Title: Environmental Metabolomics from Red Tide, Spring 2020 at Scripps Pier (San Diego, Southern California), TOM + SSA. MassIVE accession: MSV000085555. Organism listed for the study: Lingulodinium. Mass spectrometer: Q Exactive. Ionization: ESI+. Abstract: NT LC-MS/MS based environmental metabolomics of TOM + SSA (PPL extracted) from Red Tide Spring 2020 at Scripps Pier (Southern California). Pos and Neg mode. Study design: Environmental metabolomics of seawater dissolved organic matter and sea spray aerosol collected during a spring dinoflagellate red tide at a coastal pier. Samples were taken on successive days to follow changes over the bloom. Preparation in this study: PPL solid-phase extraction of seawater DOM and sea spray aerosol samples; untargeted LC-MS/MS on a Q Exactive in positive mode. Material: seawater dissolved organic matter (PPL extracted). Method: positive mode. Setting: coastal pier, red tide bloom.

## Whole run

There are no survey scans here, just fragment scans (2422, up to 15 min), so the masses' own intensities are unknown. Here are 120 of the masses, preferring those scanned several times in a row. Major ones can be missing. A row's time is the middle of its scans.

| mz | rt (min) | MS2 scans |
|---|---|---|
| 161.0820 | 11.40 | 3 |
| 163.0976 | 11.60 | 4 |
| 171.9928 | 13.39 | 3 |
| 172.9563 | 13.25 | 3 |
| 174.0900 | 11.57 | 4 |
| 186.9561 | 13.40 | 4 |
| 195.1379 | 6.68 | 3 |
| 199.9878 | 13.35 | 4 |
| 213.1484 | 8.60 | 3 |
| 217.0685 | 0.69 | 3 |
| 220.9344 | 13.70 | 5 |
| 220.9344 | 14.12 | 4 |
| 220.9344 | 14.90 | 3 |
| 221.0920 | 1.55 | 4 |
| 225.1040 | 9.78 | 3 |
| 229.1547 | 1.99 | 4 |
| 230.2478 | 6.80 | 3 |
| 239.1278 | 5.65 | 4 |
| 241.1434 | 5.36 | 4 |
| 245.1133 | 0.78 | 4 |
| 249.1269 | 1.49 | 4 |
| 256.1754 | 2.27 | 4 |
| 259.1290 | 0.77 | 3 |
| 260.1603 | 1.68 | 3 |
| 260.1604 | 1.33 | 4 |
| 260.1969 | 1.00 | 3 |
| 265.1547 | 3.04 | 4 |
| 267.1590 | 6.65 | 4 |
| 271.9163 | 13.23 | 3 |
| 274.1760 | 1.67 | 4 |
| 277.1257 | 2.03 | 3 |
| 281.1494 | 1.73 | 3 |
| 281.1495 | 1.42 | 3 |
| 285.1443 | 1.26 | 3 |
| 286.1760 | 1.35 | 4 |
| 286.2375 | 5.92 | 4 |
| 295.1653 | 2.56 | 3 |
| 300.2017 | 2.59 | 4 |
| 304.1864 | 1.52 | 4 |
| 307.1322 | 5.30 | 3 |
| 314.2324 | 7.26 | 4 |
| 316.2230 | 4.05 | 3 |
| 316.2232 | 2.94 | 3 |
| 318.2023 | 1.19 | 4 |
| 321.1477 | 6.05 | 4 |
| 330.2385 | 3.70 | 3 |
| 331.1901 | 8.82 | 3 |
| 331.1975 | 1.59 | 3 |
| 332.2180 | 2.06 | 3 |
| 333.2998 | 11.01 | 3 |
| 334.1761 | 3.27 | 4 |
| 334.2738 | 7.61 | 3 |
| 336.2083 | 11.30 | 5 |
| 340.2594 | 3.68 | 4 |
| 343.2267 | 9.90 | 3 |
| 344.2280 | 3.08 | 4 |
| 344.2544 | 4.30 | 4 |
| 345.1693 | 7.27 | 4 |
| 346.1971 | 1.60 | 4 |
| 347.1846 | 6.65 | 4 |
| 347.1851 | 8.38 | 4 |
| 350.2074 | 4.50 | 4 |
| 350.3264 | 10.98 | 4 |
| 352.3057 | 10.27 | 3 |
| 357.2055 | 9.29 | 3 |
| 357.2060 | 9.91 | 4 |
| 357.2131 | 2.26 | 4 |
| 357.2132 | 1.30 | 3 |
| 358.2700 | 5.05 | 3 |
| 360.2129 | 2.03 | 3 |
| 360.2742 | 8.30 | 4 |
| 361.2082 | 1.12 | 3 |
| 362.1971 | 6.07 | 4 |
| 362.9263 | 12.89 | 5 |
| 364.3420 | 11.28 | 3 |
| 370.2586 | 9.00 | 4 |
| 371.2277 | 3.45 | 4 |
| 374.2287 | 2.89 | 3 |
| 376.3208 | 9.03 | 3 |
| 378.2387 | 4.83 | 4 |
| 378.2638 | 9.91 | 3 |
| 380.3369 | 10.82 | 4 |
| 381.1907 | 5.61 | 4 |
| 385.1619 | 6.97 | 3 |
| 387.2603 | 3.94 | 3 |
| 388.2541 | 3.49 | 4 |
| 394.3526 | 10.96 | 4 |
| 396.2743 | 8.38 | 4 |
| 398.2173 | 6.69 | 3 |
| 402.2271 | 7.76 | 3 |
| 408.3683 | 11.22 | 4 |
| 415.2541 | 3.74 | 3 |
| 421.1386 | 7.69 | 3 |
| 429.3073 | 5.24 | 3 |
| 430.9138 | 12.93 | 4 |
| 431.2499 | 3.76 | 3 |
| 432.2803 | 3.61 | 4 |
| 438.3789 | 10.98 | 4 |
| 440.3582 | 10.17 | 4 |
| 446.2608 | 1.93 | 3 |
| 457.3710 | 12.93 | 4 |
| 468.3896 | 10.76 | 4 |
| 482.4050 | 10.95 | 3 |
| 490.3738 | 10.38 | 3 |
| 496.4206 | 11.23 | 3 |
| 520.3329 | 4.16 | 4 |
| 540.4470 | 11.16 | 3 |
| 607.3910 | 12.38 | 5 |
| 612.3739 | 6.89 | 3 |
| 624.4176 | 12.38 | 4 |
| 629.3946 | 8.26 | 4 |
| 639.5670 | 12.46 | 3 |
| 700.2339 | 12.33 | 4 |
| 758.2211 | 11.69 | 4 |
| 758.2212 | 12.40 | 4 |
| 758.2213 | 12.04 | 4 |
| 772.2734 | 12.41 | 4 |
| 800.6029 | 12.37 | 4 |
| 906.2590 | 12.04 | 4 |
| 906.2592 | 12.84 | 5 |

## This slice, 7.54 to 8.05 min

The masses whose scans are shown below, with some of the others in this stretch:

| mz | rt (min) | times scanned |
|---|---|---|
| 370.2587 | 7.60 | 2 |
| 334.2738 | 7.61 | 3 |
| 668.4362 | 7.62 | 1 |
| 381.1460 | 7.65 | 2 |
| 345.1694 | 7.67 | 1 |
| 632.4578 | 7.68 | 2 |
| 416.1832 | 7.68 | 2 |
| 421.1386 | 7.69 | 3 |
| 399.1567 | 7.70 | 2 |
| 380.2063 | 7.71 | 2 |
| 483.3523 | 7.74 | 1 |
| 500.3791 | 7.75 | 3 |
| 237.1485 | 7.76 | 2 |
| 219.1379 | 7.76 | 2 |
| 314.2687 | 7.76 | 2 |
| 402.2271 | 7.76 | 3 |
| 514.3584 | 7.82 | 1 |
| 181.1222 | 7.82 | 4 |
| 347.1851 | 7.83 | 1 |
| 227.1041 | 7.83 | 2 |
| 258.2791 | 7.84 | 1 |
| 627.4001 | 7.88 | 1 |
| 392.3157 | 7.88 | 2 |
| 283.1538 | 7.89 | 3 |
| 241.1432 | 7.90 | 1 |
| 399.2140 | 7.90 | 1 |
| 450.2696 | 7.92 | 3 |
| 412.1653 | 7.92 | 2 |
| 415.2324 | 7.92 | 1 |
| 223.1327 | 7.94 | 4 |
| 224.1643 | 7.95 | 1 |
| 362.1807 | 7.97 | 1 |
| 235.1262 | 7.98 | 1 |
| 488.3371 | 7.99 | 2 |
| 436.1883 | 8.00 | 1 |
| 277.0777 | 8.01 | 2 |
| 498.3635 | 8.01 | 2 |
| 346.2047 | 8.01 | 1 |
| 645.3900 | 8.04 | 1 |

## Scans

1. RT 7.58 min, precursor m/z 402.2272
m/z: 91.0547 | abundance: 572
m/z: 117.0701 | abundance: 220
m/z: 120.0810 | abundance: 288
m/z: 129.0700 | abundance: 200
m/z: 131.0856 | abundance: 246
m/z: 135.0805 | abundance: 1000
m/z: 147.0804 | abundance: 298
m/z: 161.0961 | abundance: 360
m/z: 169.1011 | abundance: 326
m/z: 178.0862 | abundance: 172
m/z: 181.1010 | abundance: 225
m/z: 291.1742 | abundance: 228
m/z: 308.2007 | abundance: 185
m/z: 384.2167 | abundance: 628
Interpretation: The ion is C23H32NO5+.
Peak assignments: 91.0547: C7H7+; 117.0701: C9H9+; 120.0810: C8H10N+; 129.0700: C10H9+; 131.0856: C10H11+; 135.0805: C9H11O+; 147.0804: C10H11O+; 161.0961: C11H13O+; 169.1011: C13H13+; 178.0862: C10H12NO2+; 181.1010: C14H13+; 291.1742: C21H23O+; 308.2007: C21H26NO+ loss of C2H6O4; 384.2167: C23H30NO4+ loss of H2O

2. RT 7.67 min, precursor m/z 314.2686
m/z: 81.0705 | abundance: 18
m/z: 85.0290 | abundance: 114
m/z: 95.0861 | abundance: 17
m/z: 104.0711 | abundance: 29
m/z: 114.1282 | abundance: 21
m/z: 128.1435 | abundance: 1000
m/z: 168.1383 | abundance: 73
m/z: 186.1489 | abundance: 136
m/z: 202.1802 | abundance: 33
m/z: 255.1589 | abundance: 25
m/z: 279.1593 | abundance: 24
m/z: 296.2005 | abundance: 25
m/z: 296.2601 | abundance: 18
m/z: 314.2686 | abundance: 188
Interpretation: The ion is C18H36NO3+.
Peak assignments: 85.0290: C4H5O2+; 128.1435: C8H18N+ loss of C10H18O3; 168.1383: C10H18NO+ loss of C8H18O2; 186.1489: C10H20NO2+ loss of C8H16O; 314.2686: C18H36NO3+ precursor

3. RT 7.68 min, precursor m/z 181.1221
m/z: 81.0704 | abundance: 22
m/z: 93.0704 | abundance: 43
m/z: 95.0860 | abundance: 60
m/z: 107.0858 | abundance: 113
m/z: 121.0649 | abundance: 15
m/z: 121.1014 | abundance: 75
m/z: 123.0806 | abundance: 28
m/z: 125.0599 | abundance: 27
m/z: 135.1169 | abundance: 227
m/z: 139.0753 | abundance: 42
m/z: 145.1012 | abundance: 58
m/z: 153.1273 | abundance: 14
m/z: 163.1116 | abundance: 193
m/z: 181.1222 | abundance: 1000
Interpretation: [M+H]+, C11H16O2, CC1(C)CCCC2(C)OC(=O)C=C12, Dihydroactinidiolide [level 2]. (Organoheterocyclic compounds / Benzofurans).
Peak assignments: 81.0704: C6H9+ loss of C5H8O2; 93.0704: C7H9+ loss of C4H8O2; 95.0860: C7H11+ loss of C4H6O2; 107.0858: C8H11+ loss of C3H6O2; 121.0649: C8H9O+ loss of C3H8O; 121.1014: C9H13+ loss of C2H4O2; 123.0806: C8H11O+ loss of C3H6O; 125.0599: C7H9O2+ loss of C4H8; 135.1169: C10H15+ loss of CH2O2; 139.0753: C8H11O2+ loss of C3H6; 145.1012: C11H13+ loss of 2 H2O; 153.1273: C10H17O+ loss of CO; 163.1116: C11H15O+ loss of H2O; 181.1222: C11H17O2+ precursor

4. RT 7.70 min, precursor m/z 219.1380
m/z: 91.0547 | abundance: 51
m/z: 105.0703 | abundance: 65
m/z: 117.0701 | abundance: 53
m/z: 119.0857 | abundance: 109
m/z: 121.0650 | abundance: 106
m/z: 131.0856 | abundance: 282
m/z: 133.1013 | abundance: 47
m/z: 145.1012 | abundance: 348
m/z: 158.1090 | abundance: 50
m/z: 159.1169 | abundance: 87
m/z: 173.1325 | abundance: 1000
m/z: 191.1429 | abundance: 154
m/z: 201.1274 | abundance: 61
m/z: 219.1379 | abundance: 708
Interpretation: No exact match. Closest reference: parthenolide, C=C1C(=O)OC2C1CCC(C)=CCCC1(C)OC21 ([M+H-H2O]+ 231.1380), shifted by -12.0000 (-C). 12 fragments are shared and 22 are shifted. That gives C14H19O2+. Treat the relationship as a lead only.
Peak assignments: 91.0547: C7H7+ loss of C7H12O2; 105.0703: C8H9+ loss of C6H10O2; 117.0701: C9H9+ loss of C5H10O2; 119.0857: C9H11+ loss of C5H8O2; 121.0650: C8H9O+ loss of C6H10O; 131.0856: C10H11+ loss of C4H8O2; 133.1013: C10H13+ loss of C4H6O2; 145.1012: C11H13+ loss of C3H6O2; 159.1169: C12H15+ loss of C2H4O2; 173.1325: C13H17+ loss of CH2O2; 191.1429: C13H19O+ loss of CO; 201.1274: C14H17O+ loss of H2O; 219.1379: C14H19O2+ precursor

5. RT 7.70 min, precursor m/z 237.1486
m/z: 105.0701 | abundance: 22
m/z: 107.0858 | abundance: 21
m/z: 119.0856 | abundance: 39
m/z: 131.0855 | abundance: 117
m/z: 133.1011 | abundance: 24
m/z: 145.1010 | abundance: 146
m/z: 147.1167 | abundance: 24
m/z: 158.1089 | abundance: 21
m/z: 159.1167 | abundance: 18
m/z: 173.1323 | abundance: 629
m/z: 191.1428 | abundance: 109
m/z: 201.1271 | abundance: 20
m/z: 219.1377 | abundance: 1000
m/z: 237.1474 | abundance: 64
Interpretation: Level 3: related to the [M+H]+ ion of Pterosin G, Cc1cc2c(c(C)c1CCO)C(=O)C(CO)C2, with +H2 (+2.0157 Da). 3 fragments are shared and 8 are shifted. Likely C14H20O3, observed as [M+H]+. Treat the relationship as a lead only.
Peak assignments: 105.0701: C8H9+ loss of C6H12O3; 107.0858: C8H11+ loss of C6H10O3; 119.0856: C9H11+ loss of C5H10O3; 131.0855: C10H11+ loss of C4H10O3; 145.1010: C11H13+ loss of C3H8O3; 147.1167: C11H15+ loss of C3H6O3; 159.1167: C12H15+ loss of C2H6O3; 173.1323: C13H17+ loss of CH2O2 + H2O; 191.1428: C13H19O+ loss of CH2O2; 201.1271: C14H17O+ loss of 2 H2O; 219.1377: C14H19O2+ loss of H2O; 237.1474: C14H21O3+ precursor

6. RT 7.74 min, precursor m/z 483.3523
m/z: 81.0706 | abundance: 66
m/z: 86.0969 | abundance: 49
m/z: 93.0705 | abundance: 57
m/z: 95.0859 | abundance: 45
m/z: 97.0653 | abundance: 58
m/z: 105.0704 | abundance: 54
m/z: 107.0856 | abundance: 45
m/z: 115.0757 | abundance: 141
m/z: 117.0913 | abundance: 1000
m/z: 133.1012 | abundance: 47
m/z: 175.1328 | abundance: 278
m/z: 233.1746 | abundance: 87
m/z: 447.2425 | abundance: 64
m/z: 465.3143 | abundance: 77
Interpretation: Likely PPG (8), CC(O)COC(C)COC(C)COC(C)COC(C)COC(C)COC(C)COC(C)CO or a close isomer (C24H50O9, [M+H]+). Class: Organooxygen compounds.
Possible structures for C24H50O9 [M+H]+ (probability): PPG (8), CC(O)COC(C)COC(C)COC(C)COC(C)COC(C)COC(C)COC(C)CO (0.32); CC(O)COC(C)COC(C)COC(C)COCC(C)OCC(C)OCC(C)OCC(C)O (0.06); something else (0.62)
Peak assignments: 81.0706: C6H9+; 93.0705: C7H9+; 95.0859: C7H11+; 97.0653: C6H9O+; 105.0704: C8H9+; 107.0856: C8H11+; 115.0757: C6H11O2+; 117.0913: C6H13O2+; 133.1012: C10H13+; 175.1328: C9H19O3+; 233.1746: C12H25O4+

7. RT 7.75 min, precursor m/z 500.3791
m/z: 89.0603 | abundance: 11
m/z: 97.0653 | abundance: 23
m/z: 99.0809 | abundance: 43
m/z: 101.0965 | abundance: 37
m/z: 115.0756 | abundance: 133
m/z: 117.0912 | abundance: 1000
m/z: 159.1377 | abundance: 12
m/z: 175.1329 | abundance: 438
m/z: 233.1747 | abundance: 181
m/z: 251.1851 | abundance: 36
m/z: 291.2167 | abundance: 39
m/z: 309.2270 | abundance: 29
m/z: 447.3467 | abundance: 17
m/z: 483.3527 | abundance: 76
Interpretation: Elutes with scan 6, and the two masses fit one molecule, C24H50O9, as [M+H]+ there and [M+NH4]+ here. Likely PPG (8), CC(O)COC(C)COC(C)COC(C)COC(C)COC(C)COC(C)COC(C)CO (C24H50O9, [M+NH4]+).
Possible structures for C24H50O9 [M+NH4]+ (probability): PPG (8), CC(O)COC(C)COC(C)COC(C)COC(C)COC(C)COC(C)COC(C)CO (0.77); OCCCOCCCOCCCOCCCOCCCOCCCOCCCOCCCO (0.05); CC(O)COC(C)COC(C)COC(C)COCC(C)OCC(C)OCC(C)OCC(C)O (0.04); something else (0.14)
Peak assignments: 99.0809: C6H11O+; 115.0756: C6H11O2+; 117.0912: C6H13O2+; 175.1329: C9H19O3+; 233.1747: C12H25O4+; 483.3527: C24H51O9+ loss of NH3

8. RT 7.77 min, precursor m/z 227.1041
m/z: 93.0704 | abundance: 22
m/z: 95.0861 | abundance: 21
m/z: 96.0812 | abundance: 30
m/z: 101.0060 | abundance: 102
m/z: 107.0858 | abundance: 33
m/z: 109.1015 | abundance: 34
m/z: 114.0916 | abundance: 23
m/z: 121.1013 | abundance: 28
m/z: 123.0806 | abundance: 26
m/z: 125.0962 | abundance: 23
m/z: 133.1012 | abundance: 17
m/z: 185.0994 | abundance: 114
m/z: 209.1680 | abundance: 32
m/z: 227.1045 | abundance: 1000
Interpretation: The ion is C13H16NaO2+. This ion alone may not settle the call.
Peak assignments: 93.0704: C7H9+ loss of C6H7NaO2; 95.0861: C7H11+ loss of C6H5NaO2; 107.0858: C8H11+ loss of C5H5NaO2; 109.1015: C8H13+ loss of C5H3NaO2; 121.1013: C9H13+ loss of C4H3NaO2; 123.0806: C8H11O+ loss of C5H5NaO; 125.0962: C8H13O+ loss of C5H3NaO; 133.1012: C10H13+ loss of C3H3NaO2; 227.1045: C13H16NaO2+ precursor

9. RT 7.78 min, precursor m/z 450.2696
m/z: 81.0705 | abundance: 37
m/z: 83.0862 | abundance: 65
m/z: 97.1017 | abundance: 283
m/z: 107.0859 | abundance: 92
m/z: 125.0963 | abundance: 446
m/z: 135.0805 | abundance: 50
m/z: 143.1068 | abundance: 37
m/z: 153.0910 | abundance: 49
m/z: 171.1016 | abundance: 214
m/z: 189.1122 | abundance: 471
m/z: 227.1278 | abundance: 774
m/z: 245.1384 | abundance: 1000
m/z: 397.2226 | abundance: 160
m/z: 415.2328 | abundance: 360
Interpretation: Tentative composition C21H40NO9+.
Peak assignments: 83.0862: C6H11+; 97.1017: C7H13+; 107.0859: C8H11+; 125.0963: C8H13O+; 135.0805: C9H11O+; 153.0910: C9H13O2+; 171.1016: C9H15O3+; 189.1122: C9H17O4+; 227.1278: C12H19O4+; 245.1384: C12H21O5+; 397.2226: C21H33O7+ loss of 2 H2O + NH3; 415.2328: C21H35O8+ loss of H2O + NH3

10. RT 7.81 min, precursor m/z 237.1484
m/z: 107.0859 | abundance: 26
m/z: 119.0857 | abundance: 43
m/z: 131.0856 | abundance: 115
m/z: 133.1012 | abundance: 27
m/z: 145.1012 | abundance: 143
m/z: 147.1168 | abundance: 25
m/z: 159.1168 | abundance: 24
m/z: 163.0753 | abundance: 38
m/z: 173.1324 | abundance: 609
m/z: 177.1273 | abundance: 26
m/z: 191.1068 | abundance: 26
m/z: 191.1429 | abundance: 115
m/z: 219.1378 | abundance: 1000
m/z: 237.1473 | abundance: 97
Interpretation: Ion C14H21O3+, likely [M+H]+ of C14H20O3; structure open.
Peak assignments: 119.0857: C9H11+ loss of C5H10O3; 131.0856: C10H11+ loss of C4H10O3; 145.1012: C11H13+ loss of C3H8O3; 173.1324: C13H17+ loss of CH2O2 + H2O; 191.1429: C13H19O+ loss of CH2O2; 219.1378: C14H19O2+ loss of H2O; 237.1473: C14H21O3+ precursor

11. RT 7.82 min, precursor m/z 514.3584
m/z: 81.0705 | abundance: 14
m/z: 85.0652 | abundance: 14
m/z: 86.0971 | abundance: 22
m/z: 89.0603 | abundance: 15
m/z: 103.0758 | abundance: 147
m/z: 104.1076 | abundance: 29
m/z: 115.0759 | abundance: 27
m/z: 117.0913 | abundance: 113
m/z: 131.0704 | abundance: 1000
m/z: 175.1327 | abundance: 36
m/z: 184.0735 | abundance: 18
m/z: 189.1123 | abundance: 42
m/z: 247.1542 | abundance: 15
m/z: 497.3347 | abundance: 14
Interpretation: Ion C24H52NO10+, likely [M+NH4]+ of C24H48O10; structure open. Class: Organooxygen compounds.
Possible structures for C24H48O10 [M+NH4]+ (probability): CC(O)COC(C)COC(C)COC(C)COC(C)COC(C)COC(C)COC(C)C(=O)O (in silico) (0.13); CC(O)COC(C)COC(C)COC(C)COC(C)COC(C)COC(C)COCCC(=O)O (0.10); CC(O)COC(C)COC(C)COC(C)C(=O)OC(C)COC(C)COC(C)COC(C)CO (0.04); something else (0.73)
Peak assignments: 103.0758: C5H11O2+; 117.0913: C6H13O2+; 131.0704: C6H11O3+; 189.1123: C9H17O4+

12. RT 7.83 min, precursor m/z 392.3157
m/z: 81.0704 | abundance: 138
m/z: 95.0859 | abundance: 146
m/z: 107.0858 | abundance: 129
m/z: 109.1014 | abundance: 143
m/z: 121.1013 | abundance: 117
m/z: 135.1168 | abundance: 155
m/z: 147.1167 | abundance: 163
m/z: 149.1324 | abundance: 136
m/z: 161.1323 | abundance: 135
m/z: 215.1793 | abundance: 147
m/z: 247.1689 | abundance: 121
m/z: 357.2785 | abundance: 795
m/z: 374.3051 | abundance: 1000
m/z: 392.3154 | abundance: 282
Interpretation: Tentatively CC(CCC(=O)O)C1CCC2C3C(O)CC4CC(N)CCC4(C)C3CCC12C or a related isomer (C24H41NO3, [M+H]+). Class: Steroids and steroid derivatives.
Possible structures for C24H41NO3 [M+H]+ (probability): CC(CCC(=O)O)C1CCC2C3C(O)CC4CC(N)CCC4(C)C3CCC12C (0.12); CC(CCC(=O)O)C1CCC2C3CCC4CC(N)CCC4(C)C3CC(O)C12C (0.08); something else (0.80)
Peak assignments: 81.0704: C6H9+; 95.0859: C7H11+; 107.0858: C8H11+; 109.1014: C8H13+; 121.1013: C9H13+; 135.1168: C10H15+; 147.1167: C11H15+; 149.1324: C11H17+; 161.1323: C12H17+; 215.1793: C16H23+ loss of C8H19NO3; 247.1689: C16H23O2+ loss of C8H19NO; 357.2785: C24H37O2+ loss of H2O + NH3; 374.3051: C24H40NO2+ loss of H2O; 392.3154: C24H42NO3+ precursor

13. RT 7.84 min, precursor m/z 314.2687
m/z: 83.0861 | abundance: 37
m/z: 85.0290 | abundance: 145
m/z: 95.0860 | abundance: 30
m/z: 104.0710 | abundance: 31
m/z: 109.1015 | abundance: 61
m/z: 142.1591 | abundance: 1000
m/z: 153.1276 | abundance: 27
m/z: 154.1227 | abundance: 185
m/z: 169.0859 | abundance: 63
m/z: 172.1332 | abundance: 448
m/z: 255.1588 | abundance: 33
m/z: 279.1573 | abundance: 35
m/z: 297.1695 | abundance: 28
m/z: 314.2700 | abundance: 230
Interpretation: The ion is C18H36NO3+.
Peak assignments: 85.0290: C4H5O2+; 109.1015: C8H13+; 142.1591: C9H20N+ loss of C9H16O3; 154.1227: C9H16NO+ loss of C9H20O2; 169.0859: C9H13O3+; 172.1332: C9H18NO2+ loss of C9H18O; 314.2700: C18H36NO3+ precursor

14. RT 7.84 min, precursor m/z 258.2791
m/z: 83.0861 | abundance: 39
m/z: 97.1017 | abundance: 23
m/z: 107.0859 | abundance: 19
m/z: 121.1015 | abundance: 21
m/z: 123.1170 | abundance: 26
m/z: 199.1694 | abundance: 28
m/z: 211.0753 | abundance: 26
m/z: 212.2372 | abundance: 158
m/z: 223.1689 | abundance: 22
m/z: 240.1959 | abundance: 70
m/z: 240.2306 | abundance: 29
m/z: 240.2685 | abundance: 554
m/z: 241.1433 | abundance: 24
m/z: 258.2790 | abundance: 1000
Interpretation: Ion C16H36NO+, likely [M+H]+ of C16H35NO; structure open.
Possible structures for C16H35NO [M+H]+ (probability): 1-aminohexadecan-2-ol, CCCCCCCCCCCCCCC(O)CN (0.09); 16-aminohexadecan-1-ol, NCCCCCCCCCCCCCCCCO (0.04); something else (0.87)
Peak assignments: 83.0861: C6H11+; 97.1017: C7H13+; 123.1170: C9H15+; 212.2372: C14H30N+ loss of C2H6O; 240.2685: C16H34N+ loss of H2O; 258.2790: C16H36NO+ precursor

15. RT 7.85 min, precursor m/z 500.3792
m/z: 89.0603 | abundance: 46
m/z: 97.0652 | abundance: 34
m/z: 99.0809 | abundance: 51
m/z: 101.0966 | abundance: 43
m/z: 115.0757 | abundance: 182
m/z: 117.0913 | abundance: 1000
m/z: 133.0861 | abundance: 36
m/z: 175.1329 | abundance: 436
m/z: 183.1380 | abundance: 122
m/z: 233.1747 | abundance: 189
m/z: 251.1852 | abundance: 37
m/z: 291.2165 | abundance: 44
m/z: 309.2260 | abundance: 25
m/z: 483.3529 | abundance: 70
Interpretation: Elutes with scan 6, and the two masses fit one molecule, C24H50O9, as [M+H]+ there and [M+NH4]+ here. Likely PPG (8), CC(O)COC(C)COC(C)COC(C)COC(C)COC(C)COC(C)COC(C)CO (C24H50O9, [M+NH4]+).
Possible structures for C24H50O9 [M+NH4]+ (probability): PPG (8), CC(O)COC(C)COC(C)COC(C)COC(C)COC(C)COC(C)COC(C)CO (0.76); OCCCOCCCOCCCOCCCOCCCOCCCOCCCOCCCO (0.05); CC(O)COC(C)COC(C)COC(C)COCC(C)OCC(C)OCC(C)OCC(C)O (0.04); something else (0.15)
Peak assignments: 89.0603: C4H9O2+ from *COC(C)CO; 99.0809: C6H11O+; 101.0966: C6H13O+; 115.0757: C6H11O2+; 117.0913: C6H13O2+; 175.1329: C9H19O3+; 183.1380: C11H19O2+; 233.1747: C12H25O4+; 483.3529: C24H51O9+ loss of NH3

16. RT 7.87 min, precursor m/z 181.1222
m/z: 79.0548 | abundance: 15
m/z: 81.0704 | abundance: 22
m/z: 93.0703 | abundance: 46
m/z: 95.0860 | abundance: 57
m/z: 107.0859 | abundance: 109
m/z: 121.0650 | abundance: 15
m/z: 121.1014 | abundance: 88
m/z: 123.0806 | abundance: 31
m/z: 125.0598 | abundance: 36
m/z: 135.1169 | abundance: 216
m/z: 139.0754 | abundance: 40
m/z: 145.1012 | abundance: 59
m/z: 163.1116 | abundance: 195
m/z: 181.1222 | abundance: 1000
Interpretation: Neutral formula C11H16O2 ([M+H]+); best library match Dihydroactinidiolide, SMILES C1(=O)C=C2C(C)(C)CCCC2(C)O1. A positional isomer or stereoisomer could give the same spectrum.
Peak assignments: 79.0548: C6H7+ loss of C5H10O2; 81.0704: C6H9+ loss of C5H8O2; 93.0703: C7H9+ loss of C4H8O2; 95.0860: C7H11+ loss of C4H6O2; 107.0859: C8H11+ loss of C3H6O2; 121.0650: C8H9O+ loss of C3H8O; 121.1014: C9H13+ loss of C2H4O2; 123.0806: C8H11O+ loss of C3H6O; 125.0598: C7H9O2+ loss of C4H8; 135.1169: C10H15+ loss of CH2O2; 139.0754: C8H11O2+ loss of C3H6; 145.1012: C11H13+ loss of 2 H2O; 163.1116: C11H15O+ loss of H2O; 181.1222: C11H17O2+ precursor

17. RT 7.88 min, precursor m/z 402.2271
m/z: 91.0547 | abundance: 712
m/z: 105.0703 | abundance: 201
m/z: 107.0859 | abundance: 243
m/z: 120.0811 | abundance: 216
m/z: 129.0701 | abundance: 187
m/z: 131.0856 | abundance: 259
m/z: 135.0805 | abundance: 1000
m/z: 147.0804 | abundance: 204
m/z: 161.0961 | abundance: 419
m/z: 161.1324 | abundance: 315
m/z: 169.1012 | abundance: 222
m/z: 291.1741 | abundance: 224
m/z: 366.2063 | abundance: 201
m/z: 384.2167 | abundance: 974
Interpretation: The ion is C23H32NO5+.
Peak assignments: 91.0547: C7H7+; 105.0703: C8H9+; 107.0859: C8H11+; 120.0811: C8H10N+; 129.0701: C10H9+; 131.0856: C10H11+; 135.0805: C9H11O+; 147.0804: C10H11O+; 161.0961: C11H13O+; 161.1324: C12H17+; 169.1012: C13H13+; 291.1741: C21H23O+; 366.2063: C23H28NO3+ loss of 2 H2O; 384.2167: C23H30NO4+ loss of H2O

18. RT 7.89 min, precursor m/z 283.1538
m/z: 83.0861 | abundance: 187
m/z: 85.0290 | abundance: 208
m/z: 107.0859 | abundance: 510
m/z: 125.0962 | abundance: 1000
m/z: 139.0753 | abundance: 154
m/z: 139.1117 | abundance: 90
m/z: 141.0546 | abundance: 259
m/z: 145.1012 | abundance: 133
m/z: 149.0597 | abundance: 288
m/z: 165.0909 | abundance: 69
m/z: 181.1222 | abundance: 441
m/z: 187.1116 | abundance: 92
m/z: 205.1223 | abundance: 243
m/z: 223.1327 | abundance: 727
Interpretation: Ion C15H23O5+, likely [M+H]+ of C15H22O5; structure open.
Peak assignments: 83.0861: C6H11+; 85.0290: C4H5O2+ loss of C11H18O3; 107.0859: C8H11+ loss of C7H12O5; 125.0962: C8H13O+ loss of C7H10O4; 139.0753: C8H11O2+ loss of C7H12O3; 139.1117: C9H15O+ loss of C6H8O4; 141.0546: C7H9O3+ loss of C8H14O2; 145.1012: C11H13+ loss of C4H10O5; 149.0597: C9H9O2+ loss of C6H14O3; 165.0909: C10H13O2+ loss of C5H10O3; 181.1222: C11H17O2+ loss of C4H6O3; 187.1116: C13H15O+; 205.1223: C13H17O2+ loss of C2H6O3; 223.1327: C13H19O3+ loss of C2H4O2

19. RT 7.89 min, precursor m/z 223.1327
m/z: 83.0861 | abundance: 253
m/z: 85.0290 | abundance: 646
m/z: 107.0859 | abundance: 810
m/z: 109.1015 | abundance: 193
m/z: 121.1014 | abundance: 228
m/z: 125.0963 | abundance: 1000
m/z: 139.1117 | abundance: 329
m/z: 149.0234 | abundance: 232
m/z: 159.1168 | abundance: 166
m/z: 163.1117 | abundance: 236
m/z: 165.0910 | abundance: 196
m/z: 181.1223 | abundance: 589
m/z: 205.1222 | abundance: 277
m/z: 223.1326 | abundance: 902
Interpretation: The ion is C13H19O3+.
Peak assignments: 83.0861: C6H11+ loss of C7H8O3; 85.0290: C4H5O2+ loss of C9H14O; 107.0859: C8H11+ loss of C5H8O3; 109.1015: C8H13+ loss of C5H6O3; 121.1014: C9H13+ loss of C4H6O3; 125.0963: C8H13O+ loss of C5H6O2; 139.1117: C9H15O+ loss of C4H4O2; 159.1168: C12H15+ loss of CH2O2 + H2O; 163.1117: C11H15O+ loss of C2H4O2; 165.0910: C10H13O2+ loss of C3H6O; 181.1223: C11H17O2+ loss of C2H2O; 205.1222: C13H17O2+ loss of H2O; 223.1326: C13H19O3+ precursor

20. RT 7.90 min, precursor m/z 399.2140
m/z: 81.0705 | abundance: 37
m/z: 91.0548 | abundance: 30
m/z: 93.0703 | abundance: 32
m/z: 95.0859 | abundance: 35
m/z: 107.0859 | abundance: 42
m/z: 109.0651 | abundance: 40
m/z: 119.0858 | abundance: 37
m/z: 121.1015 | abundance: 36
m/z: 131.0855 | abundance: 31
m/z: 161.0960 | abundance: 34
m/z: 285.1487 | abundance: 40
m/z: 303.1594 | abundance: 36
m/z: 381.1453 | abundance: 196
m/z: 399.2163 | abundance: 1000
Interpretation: Ion C22H32NaO5+, likely [M+Na]+ of C22H32O5; structure open.
Peak assignments: 81.0705: C6H9+; 91.0548: C7H7+; 93.0703: C7H9+; 95.0859: C7H11+; 107.0859: C8H11+; 109.0651: C7H9O+; 119.0858: C9H11+; 121.1015: C9H13+; 131.0855: C10H11+; 161.0960: C11H13O+; 285.1487: C18H21O3+; 303.1594: C18H23O4+ loss of C4H9NaO; 399.2163: C22H32NaO5+ precursor

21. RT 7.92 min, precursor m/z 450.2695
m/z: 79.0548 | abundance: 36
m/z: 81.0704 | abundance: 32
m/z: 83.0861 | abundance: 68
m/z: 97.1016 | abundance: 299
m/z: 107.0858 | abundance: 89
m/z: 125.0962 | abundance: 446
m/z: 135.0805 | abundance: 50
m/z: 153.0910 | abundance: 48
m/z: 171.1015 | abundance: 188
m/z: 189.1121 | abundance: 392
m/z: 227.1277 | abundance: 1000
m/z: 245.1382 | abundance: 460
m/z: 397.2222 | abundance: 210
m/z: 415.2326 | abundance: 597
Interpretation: Tentative composition C21H40NO9+.
Peak assignments: 83.0861: C6H11+; 97.1016: C7H13+; 107.0858: C8H11+; 125.0962: C8H13O+; 135.0805: C9H11O+; 153.0910: C9H13O2+; 171.1015: C9H15O3+; 189.1121: C9H17O4+; 227.1277: C12H19O4+; 245.1382: C12H21O5+; 397.2222: C21H33O7+ loss of 2 H2O + NH3; 415.2326: C21H35O8+ loss of H2O + NH3

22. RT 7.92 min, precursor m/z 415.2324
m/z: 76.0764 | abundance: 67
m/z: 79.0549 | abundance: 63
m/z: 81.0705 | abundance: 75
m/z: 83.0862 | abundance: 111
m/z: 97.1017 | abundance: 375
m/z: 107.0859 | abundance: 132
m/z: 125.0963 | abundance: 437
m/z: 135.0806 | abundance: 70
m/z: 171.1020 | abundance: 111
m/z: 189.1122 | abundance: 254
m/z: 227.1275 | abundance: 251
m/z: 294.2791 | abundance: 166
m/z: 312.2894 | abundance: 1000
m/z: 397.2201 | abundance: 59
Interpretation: Ion C21H35O8+, likely [M+H]+ of C21H34O8; structure open.
Peak assignments: 79.0549: C6H7+; 81.0705: C6H9+; 83.0862: C6H11+; 97.1017: C7H13+; 107.0859: C8H11+; 125.0963: C8H13O+; 135.0806: C9H11O+; 171.1020: C9H15O3+; 189.1122: C9H17O4+; 227.1275: C12H19O4+ loss of C9H16O4

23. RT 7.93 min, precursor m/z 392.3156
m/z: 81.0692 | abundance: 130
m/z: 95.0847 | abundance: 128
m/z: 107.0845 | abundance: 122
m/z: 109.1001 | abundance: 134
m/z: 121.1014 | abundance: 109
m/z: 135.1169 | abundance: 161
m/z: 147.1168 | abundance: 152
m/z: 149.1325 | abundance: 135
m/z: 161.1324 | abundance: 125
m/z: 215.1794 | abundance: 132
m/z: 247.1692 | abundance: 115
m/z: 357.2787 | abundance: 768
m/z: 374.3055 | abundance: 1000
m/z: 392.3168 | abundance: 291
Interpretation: Tentatively CC(CCC(=O)O)C1CCC2C3C(O)CC4CC(N)CCC4(C)C3CCC12C or a related isomer (C24H41NO3, [M+H]+). Class: Steroids and steroid derivatives.
Possible structures for C24H41NO3 [M+H]+ (probability): CC(CCC(=O)O)C1CCC2C3C(O)CC4CC(N)CCC4(C)C3CCC12C (0.12); CC(CCC(=O)O)C1CCC2C3CCC4CC(N)CCC4(C)C3CC(O)C12C (0.08); something else (0.80)
Peak assignments: 81.0692: C6H9+; 95.0847: C7H11+; 121.1014: C9H13+; 135.1169: C10H15+; 147.1168: C11H15+; 149.1325: C11H17+; 161.1324: C12H17+; 215.1794: C16H23+ loss of C8H19NO3; 247.1692: C16H23O2+ loss of C8H19NO; 357.2787: C24H37O2+ loss of H2O + NH3; 374.3055: C24H40NO2+ loss of H2O; 392.3168: C24H42NO3+ precursor

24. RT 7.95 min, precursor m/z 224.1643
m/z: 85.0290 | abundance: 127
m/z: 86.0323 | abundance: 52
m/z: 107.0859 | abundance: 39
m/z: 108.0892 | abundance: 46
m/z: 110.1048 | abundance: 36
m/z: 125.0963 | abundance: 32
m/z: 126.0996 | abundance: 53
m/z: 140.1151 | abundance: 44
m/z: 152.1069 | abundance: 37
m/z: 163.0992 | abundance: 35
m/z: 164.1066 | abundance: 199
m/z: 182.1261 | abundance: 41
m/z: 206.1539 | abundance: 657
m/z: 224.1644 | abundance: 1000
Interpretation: The ion is C13H22NO2+.
Peak assignments: 85.0290: C4H5O2+ loss of C9H17N; 107.0859: C8H11+ loss of C5H11NO2; 125.0963: C8H13O+ loss of C5H9NO; 152.1069: C9H14NO+ loss of C4H8O; 164.1066: C10H14NO+ loss of C3H8O; 206.1539: C13H20NO+ loss of H2O; 224.1644: C13H22NO2+ precursor

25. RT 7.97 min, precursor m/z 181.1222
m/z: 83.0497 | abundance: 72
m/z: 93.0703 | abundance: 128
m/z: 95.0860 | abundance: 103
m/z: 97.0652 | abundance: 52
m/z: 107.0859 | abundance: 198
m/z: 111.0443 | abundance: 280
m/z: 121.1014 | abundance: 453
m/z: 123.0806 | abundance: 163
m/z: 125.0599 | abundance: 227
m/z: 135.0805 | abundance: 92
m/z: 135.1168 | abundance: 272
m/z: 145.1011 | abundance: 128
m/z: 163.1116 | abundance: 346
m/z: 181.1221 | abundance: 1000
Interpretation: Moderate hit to Dihydroactinidiolide, C1CCC2(C)OC(=O)C=C2C1(C)C; C11H16O2 as [M+H]+. The formula is firmer than the structure.
Peak assignments: 93.0703: C7H9+ loss of C4H8O2; 95.0860: C7H11+ loss of C4H6O2; 97.0652: C6H9O+ loss of C5H8O; 107.0859: C8H11+ loss of C3H6O2; 111.0443: C6H7O2+ loss of C5H10; 121.1014: C9H13+ loss of C2H4O2; 123.0806: C8H11O+ loss of C3H6O; 125.0599: C7H9O2+ loss of C4H8; 135.1168: C10H15+ loss of CH2O2; 145.1011: C11H13+ loss of 2 H2O; 163.1116: C11H15O+ loss of H2O; 181.1221: C11H17O2+ precursor

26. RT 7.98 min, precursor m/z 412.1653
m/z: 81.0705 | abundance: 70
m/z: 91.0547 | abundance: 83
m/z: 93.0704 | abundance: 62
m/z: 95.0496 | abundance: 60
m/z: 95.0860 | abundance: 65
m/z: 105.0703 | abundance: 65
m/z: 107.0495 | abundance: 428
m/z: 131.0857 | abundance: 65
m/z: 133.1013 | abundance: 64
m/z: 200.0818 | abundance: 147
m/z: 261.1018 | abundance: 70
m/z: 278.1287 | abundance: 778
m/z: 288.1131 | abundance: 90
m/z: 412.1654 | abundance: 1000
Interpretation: C25H21N3O3, seen as [M+H]+; assigned to Coelenteramide, O=C(Cc1ccc(O)cc1)Nc1ncc(-c2ccc(O)cc2)nc1Cc1ccccc1. Class: Benzene and substituted derivatives.
Possible structures for C25H21N3O3 [M+H]+ (probability): Coelenteramide, O=C(Cc1ccc(O)cc1)Nc1ncc(-c2ccc(O)cc2)nc1Cc1ccccc1 (0.96); something else (0.04)
Peak assignments: 81.0705: C6H9+; 91.0547: C7H7+ benzyl/tropylium; 93.0704: C7H9+ from *Cc1ccccc1; 95.0496: C6H7O+ from *c1ccc(O)cc1; 95.0860: C7H11+; 105.0703: C8H9+; 107.0495: C7H7O+ hydroxybenzyl; 131.0857: C10H11+; 133.1013: C10H13+; 200.0818: C11H10N3O+; 261.1018: C17H13N2O+ from *c1ncc(-c2ccc(O)cc2)nc1Cc1ccccc1; 278.1287: C17H16N3O+ from *Nc1ncc(-c2ccc(O)cc2)nc1Cc1ccccc1; 288.1131: C18H14N3O+ loss of C7H8O2; 412.1654: C25H22N3O3+ precursor

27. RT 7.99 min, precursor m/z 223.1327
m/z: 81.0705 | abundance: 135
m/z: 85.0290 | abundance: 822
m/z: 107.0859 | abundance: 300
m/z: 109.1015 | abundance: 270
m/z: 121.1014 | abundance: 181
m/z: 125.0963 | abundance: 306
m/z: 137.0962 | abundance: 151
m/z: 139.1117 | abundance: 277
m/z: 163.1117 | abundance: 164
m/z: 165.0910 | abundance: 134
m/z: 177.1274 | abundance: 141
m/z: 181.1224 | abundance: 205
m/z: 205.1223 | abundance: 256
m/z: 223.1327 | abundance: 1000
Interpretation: The ion is C13H19O3+.
Peak assignments: 81.0705: C6H9+ loss of C7H10O3; 85.0290: C4H5O2+ loss of C9H14O; 107.0859: C8H11+ loss of C5H8O3; 109.1015: C8H13+ loss of C5H6O3; 121.1014: C9H13+ loss of C4H6O3; 125.0963: C8H13O+ loss of C5H6O2; 137.0962: C9H13O+ loss of C4H6O2; 139.1117: C9H15O+ loss of C4H4O2; 163.1117: C11H15O+ loss of C2H4O2; 165.0910: C10H13O2+ loss of C3H6O; 177.1274: C12H17O+ loss of CH2O2; 181.1224: C11H17O2+ loss of C2H2O; 205.1223: C13H17O2+ loss of H2O; 223.1327: C13H19O3+ precursor

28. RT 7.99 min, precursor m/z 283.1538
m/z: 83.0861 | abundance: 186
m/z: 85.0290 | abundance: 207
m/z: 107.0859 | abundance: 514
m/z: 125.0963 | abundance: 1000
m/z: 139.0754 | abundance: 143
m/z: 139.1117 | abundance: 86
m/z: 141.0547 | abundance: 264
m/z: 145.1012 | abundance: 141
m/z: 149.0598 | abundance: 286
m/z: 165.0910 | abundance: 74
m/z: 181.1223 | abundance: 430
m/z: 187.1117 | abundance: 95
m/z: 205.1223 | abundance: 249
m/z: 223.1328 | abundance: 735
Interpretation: Ion C15H23O5+, likely [M+H]+ of C15H22O5; structure open.
Peak assignments: 83.0861: C6H11+; 85.0290: C4H5O2+ loss of C11H18O3; 107.0859: C8H11+ loss of C7H12O5; 125.0963: C8H13O+ loss of C7H10O4; 139.0754: C8H11O2+ loss of C7H12O3; 139.1117: C9H15O+ loss of C6H8O4; 141.0547: C7H9O3+ loss of C8H14O2; 145.1012: C11H13+ loss of C4H10O5; 149.0598: C9H9O2+ loss of C6H14O3; 165.0910: C10H13O2+ loss of C5H10O3; 181.1223: C11H17O2+ loss of C4H6O3; 187.1117: C13H15O+; 205.1223: C13H17O2+ loss of C2H6O3; 223.1328: C13H19O3+ loss of C2H4O2

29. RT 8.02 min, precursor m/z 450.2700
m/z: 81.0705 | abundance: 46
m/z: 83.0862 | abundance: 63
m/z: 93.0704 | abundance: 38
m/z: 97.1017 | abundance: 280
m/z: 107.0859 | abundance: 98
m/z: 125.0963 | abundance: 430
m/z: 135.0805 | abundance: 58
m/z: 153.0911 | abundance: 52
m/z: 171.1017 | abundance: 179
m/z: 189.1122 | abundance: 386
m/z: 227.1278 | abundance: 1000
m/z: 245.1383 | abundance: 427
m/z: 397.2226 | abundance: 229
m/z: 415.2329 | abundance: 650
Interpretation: Tentative composition C21H40NO9+.
Peak assignments: 81.0705: C6H9+; 83.0862: C6H11+; 97.1017: C7H13+; 107.0859: C8H11+; 125.0963: C8H13O+; 135.0805: C9H11O+; 153.0911: C9H13O2+; 171.1017: C9H15O3+; 189.1122: C9H17O4+; 227.1278: C12H19O4+; 245.1383: C12H21O5+; 397.2226: C21H33O7+ loss of 2 H2O + NH3; 415.2329: C21H35O8+ loss of H2O + NH3

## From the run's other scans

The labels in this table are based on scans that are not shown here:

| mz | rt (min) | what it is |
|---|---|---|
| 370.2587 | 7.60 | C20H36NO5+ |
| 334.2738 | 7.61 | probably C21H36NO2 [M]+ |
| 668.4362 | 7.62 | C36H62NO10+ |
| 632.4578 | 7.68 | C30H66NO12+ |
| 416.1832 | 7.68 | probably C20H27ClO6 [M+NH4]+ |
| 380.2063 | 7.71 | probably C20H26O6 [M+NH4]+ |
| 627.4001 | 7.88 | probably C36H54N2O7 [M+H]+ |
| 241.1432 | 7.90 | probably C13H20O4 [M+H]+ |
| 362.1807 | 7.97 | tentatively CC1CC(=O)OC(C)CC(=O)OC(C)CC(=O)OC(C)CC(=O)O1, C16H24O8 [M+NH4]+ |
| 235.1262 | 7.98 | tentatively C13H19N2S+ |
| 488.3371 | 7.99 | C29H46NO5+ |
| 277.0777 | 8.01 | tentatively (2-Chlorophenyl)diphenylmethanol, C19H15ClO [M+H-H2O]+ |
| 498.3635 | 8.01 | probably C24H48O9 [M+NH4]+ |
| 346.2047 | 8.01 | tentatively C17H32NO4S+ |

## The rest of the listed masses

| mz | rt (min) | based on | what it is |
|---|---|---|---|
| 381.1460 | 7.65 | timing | probably [M+H-H2O]+ of the molecule that gives 416.1832 (C20H27ClO6) |
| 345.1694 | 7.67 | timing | probably [M+H-H2O]+ of the molecule that gives 380.2063 (C20H26O6) |
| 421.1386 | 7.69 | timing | probably [M+Na]+ of the molecule that gives 416.1832 (C20H27ClO6) |
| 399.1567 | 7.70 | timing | probably [M+H]+ of the molecule that gives 416.1832 (C20H27ClO6) |
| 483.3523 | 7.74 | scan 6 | likely PPG (8) or an isomer, C24H50O9 [M+H]+, usually a lab contaminant |
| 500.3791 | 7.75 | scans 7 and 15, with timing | probably [M+NH4]+ of the molecule that gives 483.3523 (likely PPG (8) or an isomer), usually a lab contaminant |
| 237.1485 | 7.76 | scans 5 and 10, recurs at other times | probably C14H20O3 [M+H]+ (perhaps background, or a peak's tail) |
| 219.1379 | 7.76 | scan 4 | C14H19O2+ |
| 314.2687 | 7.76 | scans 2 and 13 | C18H36NO3+ |
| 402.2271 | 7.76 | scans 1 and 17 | C23H32NO5+ |
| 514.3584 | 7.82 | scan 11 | probably C24H48O10 [M+NH4]+ |
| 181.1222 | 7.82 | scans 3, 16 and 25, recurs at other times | putatively Dihydroactinidiolide, C11H16O2 [M+H]+ (perhaps background, or a peak's tail) |
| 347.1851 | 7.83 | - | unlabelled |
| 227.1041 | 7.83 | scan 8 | probably C13H16NaO2+ |
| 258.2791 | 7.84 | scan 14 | probably C16H35NO [M+H]+ |
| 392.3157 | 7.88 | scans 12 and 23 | tentatively CC(CCC(=O)O)C1CCC2C3C(O)CC4CC(N)CCC4(C)C3CCC12C or an isomer, C24H41NO3 [M+H]+ |
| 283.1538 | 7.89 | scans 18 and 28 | probably C15H22O5 [M+H]+ |
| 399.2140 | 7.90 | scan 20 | probably C22H32O5 [M+Na]+ |
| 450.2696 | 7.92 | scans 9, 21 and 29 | tentatively C21H40NO9+ |
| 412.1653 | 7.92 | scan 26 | Coelenteramide, C25H21N3O3 [M+H]+ |
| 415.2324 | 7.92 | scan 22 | probably C21H34O8 [M+H]+ |
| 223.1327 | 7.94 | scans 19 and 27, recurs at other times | C13H19O3+ (perhaps background, or a peak's tail) |
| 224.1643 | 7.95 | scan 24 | C13H22NO2+ |
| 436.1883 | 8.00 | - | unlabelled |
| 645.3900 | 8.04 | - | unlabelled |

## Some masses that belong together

- At 7.68 min, 4 masses probably come from one molecule, C20H27ClO6: 416.1832 [M+NH4]+, 399.1567 [M+H]+, 421.1386 [M+Na]+ and 381.1460 [M+H-H2O]+.
- At 7.71 min, 2 masses probably come from one molecule, C20H26O6: 380.2063 [M+NH4]+ and 345.1694 [M+H-H2O]+.
- At 7.74 min, 2 masses probably come from one molecule, likely PPG (8) or an isomer (C24H50O9), usually a lab contaminant: 483.3523 [M+H]+ and 500.3791 [M+NH4]+.